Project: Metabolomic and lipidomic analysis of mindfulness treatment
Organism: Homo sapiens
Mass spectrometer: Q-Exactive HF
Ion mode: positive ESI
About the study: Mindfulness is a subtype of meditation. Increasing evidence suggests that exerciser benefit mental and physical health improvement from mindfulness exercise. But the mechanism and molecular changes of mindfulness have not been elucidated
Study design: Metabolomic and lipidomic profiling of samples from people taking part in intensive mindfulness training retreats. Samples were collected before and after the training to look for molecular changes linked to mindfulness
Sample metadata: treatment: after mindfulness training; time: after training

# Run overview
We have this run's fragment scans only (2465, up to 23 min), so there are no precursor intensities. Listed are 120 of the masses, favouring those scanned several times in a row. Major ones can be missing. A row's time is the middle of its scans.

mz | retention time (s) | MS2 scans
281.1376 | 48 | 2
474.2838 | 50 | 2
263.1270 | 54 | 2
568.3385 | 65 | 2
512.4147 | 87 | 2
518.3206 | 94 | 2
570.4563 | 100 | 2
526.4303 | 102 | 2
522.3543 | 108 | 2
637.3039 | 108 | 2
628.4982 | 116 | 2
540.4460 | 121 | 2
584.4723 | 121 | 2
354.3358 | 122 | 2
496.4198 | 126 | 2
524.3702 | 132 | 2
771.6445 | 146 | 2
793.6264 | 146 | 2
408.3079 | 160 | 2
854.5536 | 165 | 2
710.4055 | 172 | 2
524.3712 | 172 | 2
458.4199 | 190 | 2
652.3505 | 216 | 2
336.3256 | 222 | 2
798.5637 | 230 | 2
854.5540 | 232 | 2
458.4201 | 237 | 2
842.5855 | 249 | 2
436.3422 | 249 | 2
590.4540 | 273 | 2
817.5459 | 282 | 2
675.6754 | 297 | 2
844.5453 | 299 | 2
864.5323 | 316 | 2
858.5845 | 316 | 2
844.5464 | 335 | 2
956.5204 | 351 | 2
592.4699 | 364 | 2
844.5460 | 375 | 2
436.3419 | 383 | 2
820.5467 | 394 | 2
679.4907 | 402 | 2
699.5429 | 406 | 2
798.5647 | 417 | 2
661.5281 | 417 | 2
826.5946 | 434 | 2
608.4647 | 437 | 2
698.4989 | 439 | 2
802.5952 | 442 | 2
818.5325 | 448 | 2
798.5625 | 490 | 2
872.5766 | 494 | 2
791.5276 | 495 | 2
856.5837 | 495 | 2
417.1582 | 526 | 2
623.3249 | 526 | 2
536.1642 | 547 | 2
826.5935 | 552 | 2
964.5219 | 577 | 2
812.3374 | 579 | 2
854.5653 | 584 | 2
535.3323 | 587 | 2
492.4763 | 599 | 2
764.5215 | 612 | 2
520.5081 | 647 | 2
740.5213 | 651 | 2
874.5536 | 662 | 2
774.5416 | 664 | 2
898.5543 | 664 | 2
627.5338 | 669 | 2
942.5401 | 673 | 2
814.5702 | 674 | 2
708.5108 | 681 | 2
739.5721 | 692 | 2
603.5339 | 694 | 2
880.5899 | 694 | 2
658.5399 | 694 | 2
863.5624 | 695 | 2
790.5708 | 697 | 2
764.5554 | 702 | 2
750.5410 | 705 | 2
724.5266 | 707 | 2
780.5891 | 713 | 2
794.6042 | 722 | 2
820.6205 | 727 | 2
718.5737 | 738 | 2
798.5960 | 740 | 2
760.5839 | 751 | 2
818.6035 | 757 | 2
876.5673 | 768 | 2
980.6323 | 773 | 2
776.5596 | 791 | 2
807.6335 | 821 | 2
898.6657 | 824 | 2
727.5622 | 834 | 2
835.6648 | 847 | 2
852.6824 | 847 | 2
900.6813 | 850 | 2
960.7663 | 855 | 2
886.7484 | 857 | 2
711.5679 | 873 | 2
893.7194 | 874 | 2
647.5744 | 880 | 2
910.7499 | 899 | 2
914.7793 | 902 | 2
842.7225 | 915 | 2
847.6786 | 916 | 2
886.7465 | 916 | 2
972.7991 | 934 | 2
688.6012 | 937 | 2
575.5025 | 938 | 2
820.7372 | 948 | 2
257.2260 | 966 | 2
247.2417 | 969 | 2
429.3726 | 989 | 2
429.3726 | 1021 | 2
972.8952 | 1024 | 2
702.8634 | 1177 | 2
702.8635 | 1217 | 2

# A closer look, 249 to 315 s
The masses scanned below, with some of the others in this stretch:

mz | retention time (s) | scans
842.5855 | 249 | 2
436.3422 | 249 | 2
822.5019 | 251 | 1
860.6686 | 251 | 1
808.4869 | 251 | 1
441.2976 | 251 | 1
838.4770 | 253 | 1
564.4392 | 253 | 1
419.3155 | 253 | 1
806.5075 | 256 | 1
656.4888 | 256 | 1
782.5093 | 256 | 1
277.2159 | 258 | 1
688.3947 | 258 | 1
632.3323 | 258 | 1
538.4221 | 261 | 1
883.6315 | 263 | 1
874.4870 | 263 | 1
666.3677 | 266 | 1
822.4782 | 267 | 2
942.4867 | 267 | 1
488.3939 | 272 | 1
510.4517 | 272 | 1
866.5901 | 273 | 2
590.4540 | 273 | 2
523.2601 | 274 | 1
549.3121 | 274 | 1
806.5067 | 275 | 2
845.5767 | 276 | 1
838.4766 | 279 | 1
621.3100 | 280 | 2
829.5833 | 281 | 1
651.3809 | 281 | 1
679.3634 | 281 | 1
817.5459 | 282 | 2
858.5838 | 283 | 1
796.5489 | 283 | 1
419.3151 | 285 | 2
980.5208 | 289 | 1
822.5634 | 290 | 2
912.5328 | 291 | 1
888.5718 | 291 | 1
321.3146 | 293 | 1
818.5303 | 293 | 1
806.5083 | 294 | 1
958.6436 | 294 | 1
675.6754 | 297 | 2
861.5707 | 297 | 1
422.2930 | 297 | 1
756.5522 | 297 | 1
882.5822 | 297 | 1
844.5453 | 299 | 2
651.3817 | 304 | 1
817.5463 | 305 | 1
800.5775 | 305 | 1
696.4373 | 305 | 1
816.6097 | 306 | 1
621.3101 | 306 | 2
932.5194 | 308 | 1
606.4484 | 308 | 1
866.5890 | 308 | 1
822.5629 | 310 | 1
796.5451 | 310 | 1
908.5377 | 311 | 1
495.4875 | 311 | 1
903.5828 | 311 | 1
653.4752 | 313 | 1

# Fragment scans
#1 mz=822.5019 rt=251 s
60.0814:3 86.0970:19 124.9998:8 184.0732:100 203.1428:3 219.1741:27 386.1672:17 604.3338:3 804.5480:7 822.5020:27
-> [M+H]+ of PC 40:12, C48H72NO8P (rule-based lipid annotation).
Peak assignments: m/z 86.0970 C5H12N+ | m/z 124.9998 C2H6O4P+ | m/z 184.0732 C5H15NO4P+ | m/z 219.1741 C15H23O+ | m/z 822.5020 C48H73NO8P+ (precursor)

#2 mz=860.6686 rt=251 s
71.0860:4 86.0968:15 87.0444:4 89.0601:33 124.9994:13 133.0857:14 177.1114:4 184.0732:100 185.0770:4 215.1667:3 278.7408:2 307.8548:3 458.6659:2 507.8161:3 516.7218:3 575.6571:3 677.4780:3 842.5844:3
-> Low-mass fragments fit 89.0601 C4H9O2+, 86.0968 C5H12N+.

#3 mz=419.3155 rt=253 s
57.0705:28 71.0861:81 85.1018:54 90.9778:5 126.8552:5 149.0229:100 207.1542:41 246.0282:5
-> Ion formula C26H43O4+; adduct and structure open. This ion alone may not settle the call.
Peak assignments: m/z 57.0705 C4H9+ | m/z 71.0861 C5H11+ | m/z 85.1018 C6H13+ | m/z 149.0229 C8H5O3+

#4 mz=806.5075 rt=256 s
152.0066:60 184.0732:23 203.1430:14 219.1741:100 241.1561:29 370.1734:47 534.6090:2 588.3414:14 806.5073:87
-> Tentatively Irganox 3114, CC(C)(C)c1cc(Cn2c(=O)n(Cc3cc(C(C)(C)C)c(O)c(C(C)(C)C)c3)c(=O)n(Cc3cc(C(C)(C)C)c(O)c(C(C)(C)C)c3)c2=O)cc(C(C)(C)C)c1O (C48H69N3O6, [M+Na]+). Likely class: Benzene and substituted derivatives.
Peak assignments: m/z 152.0066 C3H3N3NaO3+ | m/z 203.1430 C14H19O+ | m/z 219.1741 C15H23O+ | m/z 370.1734 C18H25N3NaO4+ | m/z 588.3414 C33H47N3NaO5+ | m/z 806.5073 C48H69N3NaO6+ (precursor)
Candidates for C48H69N3O6 [M+Na]+, with the chance of each: Irganox 3114, CC(C)(C)c1cc(Cn2c(=O)n(Cc3cc(C(C)(C)C)c(O)c(C(C)(C)C)c3)c(=O)n(Cc3cc(C(C)(C)C)c(O)c(C(C)(C)C)c3)c2=O)cc(C(C)(C)C)c1O (0.69) | something else (0.31)

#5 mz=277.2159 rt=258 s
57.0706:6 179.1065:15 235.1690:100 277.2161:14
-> C18H29O2+; most likely C18H28O2 as [M+H]+. No structure assigned.
Peak assignments: m/z 57.0706 C4H9+ | m/z 179.1065 C11H15O2+ (C7H14 lost) | m/z 235.1690 C15H23O2+ (C3H6 lost) | m/z 277.2161 C18H29O2+ (precursor)

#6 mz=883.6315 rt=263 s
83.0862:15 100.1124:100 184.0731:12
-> Low-mass fragments fit 100.1124 C6H14N+, 83.0862 C6H11+.

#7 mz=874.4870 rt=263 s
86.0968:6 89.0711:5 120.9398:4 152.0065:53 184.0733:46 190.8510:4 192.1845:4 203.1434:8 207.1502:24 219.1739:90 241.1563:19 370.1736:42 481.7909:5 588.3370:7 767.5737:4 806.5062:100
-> Low-mass fragments fit 89.0711 C3H9N2O+, 86.0968 C5H12N+.

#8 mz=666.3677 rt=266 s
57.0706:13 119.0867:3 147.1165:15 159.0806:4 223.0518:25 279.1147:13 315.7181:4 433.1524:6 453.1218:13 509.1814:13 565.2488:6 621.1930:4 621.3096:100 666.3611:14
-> C37H45FN9O2+ fits the precursor's mass; [M+H]+ of C37H44FN9O2. Structure not assigned.
Peak assignments: m/z 57.0706 C4H9+ | m/z 147.1165 C11H15+ | m/z 159.0806 C11H11O+ | m/z 223.0518 C13H7N2O2+ | m/z 279.1147 C17H15N2O2+ | m/z 453.1218 C23H14FN8O2+ | m/z 565.2488 C31H30FN8O2+ | m/z 621.3096 C35H38FN8O2+ (C2H7N lost)

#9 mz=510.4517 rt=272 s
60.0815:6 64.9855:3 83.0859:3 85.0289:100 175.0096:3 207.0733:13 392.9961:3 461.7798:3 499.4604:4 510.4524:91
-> Ion formula C31H60NO4+; adduct and structure open. Likely class: Fatty Acyls.
Peak assignments: m/z 60.0815 C3H10N+ | m/z 85.0289 C4H5O2+ | m/z 510.4524 C31H60NO4+ (precursor)

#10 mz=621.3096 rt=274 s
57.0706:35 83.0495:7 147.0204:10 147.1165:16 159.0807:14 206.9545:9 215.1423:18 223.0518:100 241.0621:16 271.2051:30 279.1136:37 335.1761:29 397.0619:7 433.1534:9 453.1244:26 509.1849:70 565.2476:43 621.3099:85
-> Ion formula C33H51O7P2+; adduct and structure open. Likely class: Benzene and substituted derivatives.
Peak assignments: m/z 57.0706 C4H9+ | m/z 83.0495 C5H7O+ | m/z 147.0204 C5H8O3P+ | m/z 147.1165 C11H15+ | m/z 159.0807 C11H11O+ | m/z 223.0518 C11H12O3P+ | m/z 241.0621 C11H14O4P+ | m/z 279.1136 C8H25O6P2+ | m/z 335.1761 C12H33O6P2+ | m/z 397.0619 C17H19O7P2+ | m/z 433.1534 C19H31O7P2+ | m/z 453.1244 C21H27O7P2+ | m/z 509.1849 C25H35O7P2+ | m/z 565.2476 C29H43O7P2+ (C4H8 lost) | m/z 621.3099 C33H51O7P2+ (precursor)

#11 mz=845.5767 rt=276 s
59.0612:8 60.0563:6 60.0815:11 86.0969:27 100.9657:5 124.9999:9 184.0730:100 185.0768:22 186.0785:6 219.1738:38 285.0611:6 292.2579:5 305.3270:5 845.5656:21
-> Low-mass fragments fit 86.0969 C5H12N+, 60.0815 C3H10N+, 59.0612 C2H7N2+.

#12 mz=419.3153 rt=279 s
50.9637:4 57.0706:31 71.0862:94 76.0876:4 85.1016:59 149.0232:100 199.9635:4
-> Best formula C26H42O4 as [M+H]+; not identified further.
Peak assignments: m/z 57.0706 C4H9+ | m/z 71.0862 C5H11+ | m/z 85.1016 C6H13+ | m/z 149.0232 C8H5O3+

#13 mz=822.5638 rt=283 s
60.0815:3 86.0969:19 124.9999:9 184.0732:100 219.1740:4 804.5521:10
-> C46H81NO9P+; most likely C46H80NO9P as [M+H]+. No structure assigned. Likely class: Glycerophospholipids.
Peak assignments: m/z 86.0969 C5H12N+ | m/z 124.9999 C2H6O4P+ | m/z 184.0732 C5H15NO4P+

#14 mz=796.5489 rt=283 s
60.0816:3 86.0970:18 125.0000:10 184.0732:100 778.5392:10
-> C44H79NO9P+; most likely C44H78NO9P as [M+H]+. No structure assigned.
Peak assignments: m/z 86.0970 C5H12N+ | m/z 125.0000 C2H6O4P+ | m/z 184.0732 C5H15NO4P+ | m/z 778.5392 C44H77NO8P+ (H2O lost)

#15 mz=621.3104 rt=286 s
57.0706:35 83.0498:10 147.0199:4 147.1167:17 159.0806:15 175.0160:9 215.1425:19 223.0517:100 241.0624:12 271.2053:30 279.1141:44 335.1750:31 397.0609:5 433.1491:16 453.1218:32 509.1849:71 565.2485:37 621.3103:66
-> C33H51O7P2+; most likely C33H50O7P2 as [M+H]+. No structure assigned. Likely class: Benzene and substituted derivatives.
Peak assignments: m/z 57.0706 C4H9+ | m/z 83.0498 C5H7O+ | m/z 147.1167 C11H15+ | m/z 159.0806 C11H11O+ | m/z 175.0160 C6H8O4P+ | m/z 223.0517 C11H12O3P+ | m/z 241.0624 C11H14O4P+ | m/z 271.2053 C19H27O+ | m/z 335.1750 C12H33O6P2+ | m/z 397.0609 C17H19O7P2+ | m/z 509.1849 C25H35O7P2+ | m/z 565.2485 C29H43O7P2+ (C4H8 lost) | m/z 621.3103 C33H51O7P2+ (precursor)

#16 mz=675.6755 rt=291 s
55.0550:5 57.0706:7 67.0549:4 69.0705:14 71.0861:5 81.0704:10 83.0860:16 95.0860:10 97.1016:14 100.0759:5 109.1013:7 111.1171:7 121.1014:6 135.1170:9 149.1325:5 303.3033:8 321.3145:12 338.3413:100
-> Ion formula C44H87N2O2+; adduct and structure open. Likely class: Fatty Acyls.
Peak assignments: m/z 55.0550 C4H7+ | m/z 57.0706 C4H9+ | m/z 67.0549 C5H7+ | m/z 69.0705 C5H9+ | m/z 71.0861 C5H11+ | m/z 81.0704 C6H9+ | m/z 83.0860 C6H11+ | m/z 95.0860 C7H11+ | m/z 97.1016 C7H13+ | m/z 100.0759 C5H10NO+ | m/z 109.1013 C8H13+ | m/z 111.1171 C8H15+ | m/z 121.1014 C9H13+ | m/z 135.1170 C10H15+ | m/z 149.1325 C11H17+ | m/z 338.3413 C22H44NO+

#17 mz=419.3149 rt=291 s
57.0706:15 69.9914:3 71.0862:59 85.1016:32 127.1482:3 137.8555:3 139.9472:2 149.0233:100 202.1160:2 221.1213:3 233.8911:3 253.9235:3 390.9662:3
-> Ion C26H43O4+; neutral C26H42O4, RDBE 6; structure open.
Peak assignments: m/z 57.0706 C4H9+ | m/z 71.0862 C5H11+ | m/z 85.1016 C6H13+ | m/z 149.0233 C8H5O3+

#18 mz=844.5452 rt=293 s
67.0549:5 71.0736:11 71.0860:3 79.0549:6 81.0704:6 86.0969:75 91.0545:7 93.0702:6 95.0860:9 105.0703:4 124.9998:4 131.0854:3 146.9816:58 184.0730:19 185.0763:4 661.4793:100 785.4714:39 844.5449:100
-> Likely the lipid PC 38:6;O (C46H80NO9P, [M+Na]+).
Peak assignments: m/z 67.0549 C5H7+ | m/z 79.0549 C6H7+ | m/z 81.0704 C6H9+ | m/z 86.0969 C5H12N+ | m/z 91.0545 C7H7+ | m/z 93.0702 C7H9+ | m/z 95.0860 C7H11+ | m/z 146.9816 C2H5NaO4P+ | m/z 844.5449 C46H80NNaO9P+ (precursor)

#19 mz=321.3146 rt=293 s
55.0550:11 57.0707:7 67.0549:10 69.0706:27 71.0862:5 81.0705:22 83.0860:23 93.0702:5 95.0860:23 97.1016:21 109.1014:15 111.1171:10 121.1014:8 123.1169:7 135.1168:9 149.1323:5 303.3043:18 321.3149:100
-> Ion formula C22H41O+; adduct and structure open. Likely class: Fatty Acyls.
Peak assignments: m/z 55.0550 C4H7+ | m/z 57.0707 C4H9+ | m/z 67.0549 C5H7+ | m/z 69.0706 C5H9+ | m/z 71.0862 C5H11+ | m/z 81.0705 C6H9+ | m/z 83.0860 C6H11+ | m/z 93.0702 C7H9+ | m/z 95.0860 C7H11+ | m/z 97.1016 C7H13+ | m/z 109.1014 C8H13+ | m/z 111.1171 C8H15+ | m/z 121.1014 C9H13+ | m/z 123.1169 C9H15+ | m/z 135.1168 C10H15+ | m/z 149.1323 C11H17+ | m/z 303.3043 C22H39+ (H2O lost) | m/z 321.3149 C22H41O+ (precursor)

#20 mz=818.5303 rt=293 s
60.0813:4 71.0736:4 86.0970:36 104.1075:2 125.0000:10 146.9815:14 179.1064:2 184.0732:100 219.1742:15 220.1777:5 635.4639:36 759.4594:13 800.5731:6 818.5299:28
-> Losses from the precursor: C3H9N to 759.4594. Low-mass fragments fit 86.0970 C5H12N+.

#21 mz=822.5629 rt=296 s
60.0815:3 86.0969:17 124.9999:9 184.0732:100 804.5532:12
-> C46H81NO9P+; most likely C46H80NO9P as [M+H]+. No structure assigned. Likely class: Glycerophospholipids.
Peak assignments: m/z 86.0969 C5H12N+ | m/z 124.9999 C2H6O4P+ | m/z 184.0732 C5H15NO4P+ | m/z 804.5532 C46H79NO8P+ (H2O lost)

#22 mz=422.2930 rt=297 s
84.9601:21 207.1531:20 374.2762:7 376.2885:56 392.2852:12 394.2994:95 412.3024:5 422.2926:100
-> Ranked ion formulas (unconfirmed): C21H44NO5S+ 0.60. If right, neutral C21H43NO5S, [M+H]+. Assuming C21H44NO5S+: assigned product ions: 394.2994 C20H44NO4S+, 392.2852 C20H42NO4S+, 376.2885 C20H42NO3S+. Losses from the precursor: CO to 394.2994, CH2O to 392.2852, CH2O2 to 376.2885.

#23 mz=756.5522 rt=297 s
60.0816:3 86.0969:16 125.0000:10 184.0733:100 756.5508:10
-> [M+H]+ of PC 34:3, C42H78NO8P.
Peak assignments: m/z 86.0969 C5H12N+ | m/z 125.0000 C2H6O4P+ | m/z 184.0733 C5H15NO4P+ | m/z 756.5508 C42H79NO8P+ (precursor)

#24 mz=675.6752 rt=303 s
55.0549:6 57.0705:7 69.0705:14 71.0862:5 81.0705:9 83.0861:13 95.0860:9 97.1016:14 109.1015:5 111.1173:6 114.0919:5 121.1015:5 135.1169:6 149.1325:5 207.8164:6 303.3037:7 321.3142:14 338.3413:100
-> Ion formula C44H87N2O2+; adduct and structure open. Likely class: Fatty Acyls.
Peak assignments: m/z 55.0549 C4H7+ | m/z 57.0705 C4H9+ | m/z 69.0705 C5H9+ | m/z 71.0862 C5H11+ | m/z 81.0705 C6H9+ | m/z 83.0861 C6H11+ | m/z 95.0860 C7H11+ | m/z 97.1016 C7H13+ | m/z 109.1015 C8H13+ | m/z 111.1173 C8H15+ | m/z 114.0919 C6H12NO+ | m/z 121.1015 C9H13+ | m/z 135.1169 C10H15+ | m/z 149.1325 C11H17+ | m/z 338.3413 C22H44NO+

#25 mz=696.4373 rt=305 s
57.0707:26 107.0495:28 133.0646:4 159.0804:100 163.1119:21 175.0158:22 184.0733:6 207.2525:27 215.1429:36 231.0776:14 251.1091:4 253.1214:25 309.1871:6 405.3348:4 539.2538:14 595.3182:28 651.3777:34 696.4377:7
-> Low-mass fragments fit 107.0495 C7H7O+, 57.0707 C4H9+.

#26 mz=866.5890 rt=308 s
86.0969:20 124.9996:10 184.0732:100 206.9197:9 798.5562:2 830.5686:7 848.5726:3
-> A weak lead: PC 40:6;O2, C48H84NO10P, [M+H]+.
Peak assignments: m/z 86.0969 C5H12N+ | m/z 124.9996 C2H6O4P+ | m/z 184.0732 C5H15NO4P+ | m/z 830.5686 C48H81NO8P+ (2 H2O lost)

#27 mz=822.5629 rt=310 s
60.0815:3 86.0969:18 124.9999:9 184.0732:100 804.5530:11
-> C46H81NO9P+; most likely C46H80NO9P as [M+H]+. No structure assigned. Likely class: Glycerophospholipids.
Peak assignments: m/z 86.0969 C5H12N+ | m/z 124.9999 C2H6O4P+ | m/z 184.0732 C5H15NO4P+ | m/z 804.5530 C46H79NO8P+ (H2O lost)

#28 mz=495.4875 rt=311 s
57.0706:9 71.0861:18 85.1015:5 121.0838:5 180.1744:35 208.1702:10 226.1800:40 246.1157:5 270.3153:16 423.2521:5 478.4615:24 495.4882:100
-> Tentative composition C31H63N2O2+.
Peak assignments: m/z 57.0706 C4H9+ | m/z 71.0861 C5H11+ | m/z 85.1015 C6H13+ | m/z 180.1744 C12H22N+ | m/z 208.1702 C13H22NO+ | m/z 226.1800 C13H24NO2+ | m/z 270.3153 C18H40N+ | m/z 478.4615 C31H60NO2+ (NH3 lost) | m/z 495.4882 C31H63N2O2+ (precursor)

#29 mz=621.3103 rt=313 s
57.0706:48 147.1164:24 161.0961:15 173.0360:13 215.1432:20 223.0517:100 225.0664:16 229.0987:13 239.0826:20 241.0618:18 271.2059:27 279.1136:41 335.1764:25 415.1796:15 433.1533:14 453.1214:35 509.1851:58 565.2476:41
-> C33H51O7P2+; most likely C33H50O7P2 as [M+H]+. No structure assigned.
Peak assignments: m/z 57.0706 C4H9+ | m/z 147.1164 C11H15+ | m/z 161.0961 C11H13O+ | m/z 173.0360 C7H10O3P+ | m/z 215.1432 C15H19O+ | m/z 223.0517 C11H12O3P+ | m/z 229.0987 C11H18O3P+ | m/z 271.2059 C19H27O+ | m/z 279.1136 C8H25O6P2+ | m/z 335.1764 C12H33O6P2+ | m/z 415.1796 C20H33O5P2+ | m/z 433.1533 C19H31O7P2+ | m/z 509.1851 C25H35O7P2+ | m/z 565.2476 C29H43O7P2+ (C4H8 lost)

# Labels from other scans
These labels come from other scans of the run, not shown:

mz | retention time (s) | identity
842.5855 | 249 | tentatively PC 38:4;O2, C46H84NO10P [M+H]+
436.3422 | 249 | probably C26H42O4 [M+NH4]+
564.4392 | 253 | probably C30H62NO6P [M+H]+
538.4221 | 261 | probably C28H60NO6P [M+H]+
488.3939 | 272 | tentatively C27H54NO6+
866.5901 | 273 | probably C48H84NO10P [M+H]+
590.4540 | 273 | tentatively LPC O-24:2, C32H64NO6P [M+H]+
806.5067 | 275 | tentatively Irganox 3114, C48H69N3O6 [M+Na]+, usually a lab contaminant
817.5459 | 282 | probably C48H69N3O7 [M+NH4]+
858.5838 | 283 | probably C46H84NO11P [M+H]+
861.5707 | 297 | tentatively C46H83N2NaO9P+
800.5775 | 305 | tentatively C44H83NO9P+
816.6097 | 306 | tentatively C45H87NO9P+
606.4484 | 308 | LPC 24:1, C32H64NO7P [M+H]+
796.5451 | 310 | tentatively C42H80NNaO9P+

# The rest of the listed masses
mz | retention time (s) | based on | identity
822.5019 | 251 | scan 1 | PC 40:12, C48H72NO8P [M+H]+
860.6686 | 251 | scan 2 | unknown
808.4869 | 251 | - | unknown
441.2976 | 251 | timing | probably [M+Na]+ of the molecule that gives 436.3422 (C26H42O4)
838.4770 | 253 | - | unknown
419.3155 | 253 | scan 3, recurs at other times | probably C26H43O4+ (perhaps background, or a peak's tail)
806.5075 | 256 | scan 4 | tentatively Irganox 3114, C48H69N3O6 [M+Na]+, usually a lab contaminant
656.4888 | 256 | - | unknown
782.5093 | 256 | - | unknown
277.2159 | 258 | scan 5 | probably C18H28O2 [M+H]+
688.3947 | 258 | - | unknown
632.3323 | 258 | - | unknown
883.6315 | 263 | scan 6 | unknown
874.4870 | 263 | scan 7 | unknown
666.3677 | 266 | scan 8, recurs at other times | probably C37H44FN9O2 [M+H]+ (perhaps background, or a peak's tail)
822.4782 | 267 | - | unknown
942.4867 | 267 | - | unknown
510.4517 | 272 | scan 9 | C31H60NO4+
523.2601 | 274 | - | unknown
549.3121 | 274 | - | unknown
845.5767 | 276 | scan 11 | unknown
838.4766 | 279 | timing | probably [M+K]+ of the molecule that gives 817.5459 (C48H69N3O7)
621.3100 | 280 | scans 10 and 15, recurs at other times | probably C33H50O7P2 [M+H]+ (perhaps background, or a peak's tail)
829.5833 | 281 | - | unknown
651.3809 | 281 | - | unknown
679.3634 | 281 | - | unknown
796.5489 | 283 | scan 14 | probably C44H78NO9P [M+H]+
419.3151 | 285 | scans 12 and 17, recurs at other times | probably C26H42O4 [M+H]+ (perhaps background, or a peak's tail)
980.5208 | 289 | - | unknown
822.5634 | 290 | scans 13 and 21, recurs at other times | probably C46H80NO9P [M+H]+ (perhaps background, or a peak's tail)
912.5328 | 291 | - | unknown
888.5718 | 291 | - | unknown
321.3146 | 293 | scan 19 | C22H41O+
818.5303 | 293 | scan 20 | unknown
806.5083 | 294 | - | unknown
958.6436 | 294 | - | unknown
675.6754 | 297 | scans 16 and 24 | C44H87N2O2+
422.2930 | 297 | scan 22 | unknown
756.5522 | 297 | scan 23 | PC 34:3, C42H78NO8P [M+H]+
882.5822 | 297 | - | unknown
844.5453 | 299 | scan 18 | likely PC 38:6;O, C46H80NO9P [M+Na]+
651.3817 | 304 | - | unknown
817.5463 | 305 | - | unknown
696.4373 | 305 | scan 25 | unknown
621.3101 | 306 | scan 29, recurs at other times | probably C33H50O7P2 [M+H]+ (perhaps background, or a peak's tail)
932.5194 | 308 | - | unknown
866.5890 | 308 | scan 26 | tentatively PC 40:6;O2, C48H84NO10P [M+H]+
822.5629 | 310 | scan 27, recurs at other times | probably C46H80NO9P [M+H]+ (perhaps background, or a peak's tail)
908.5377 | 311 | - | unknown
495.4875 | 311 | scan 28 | tentatively C31H63N2O2+
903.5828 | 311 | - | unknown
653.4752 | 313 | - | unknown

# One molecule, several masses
- At 249 s, 2 masses probably come from one molecule, C26H42O4: 436.3422 [M+NH4]+ and 441.2976 [M+Na]+.
- At 282 s, 2 masses probably come from one molecule, C48H69N3O7: 817.5459 [M+NH4]+ and 838.4766 [M+K]+.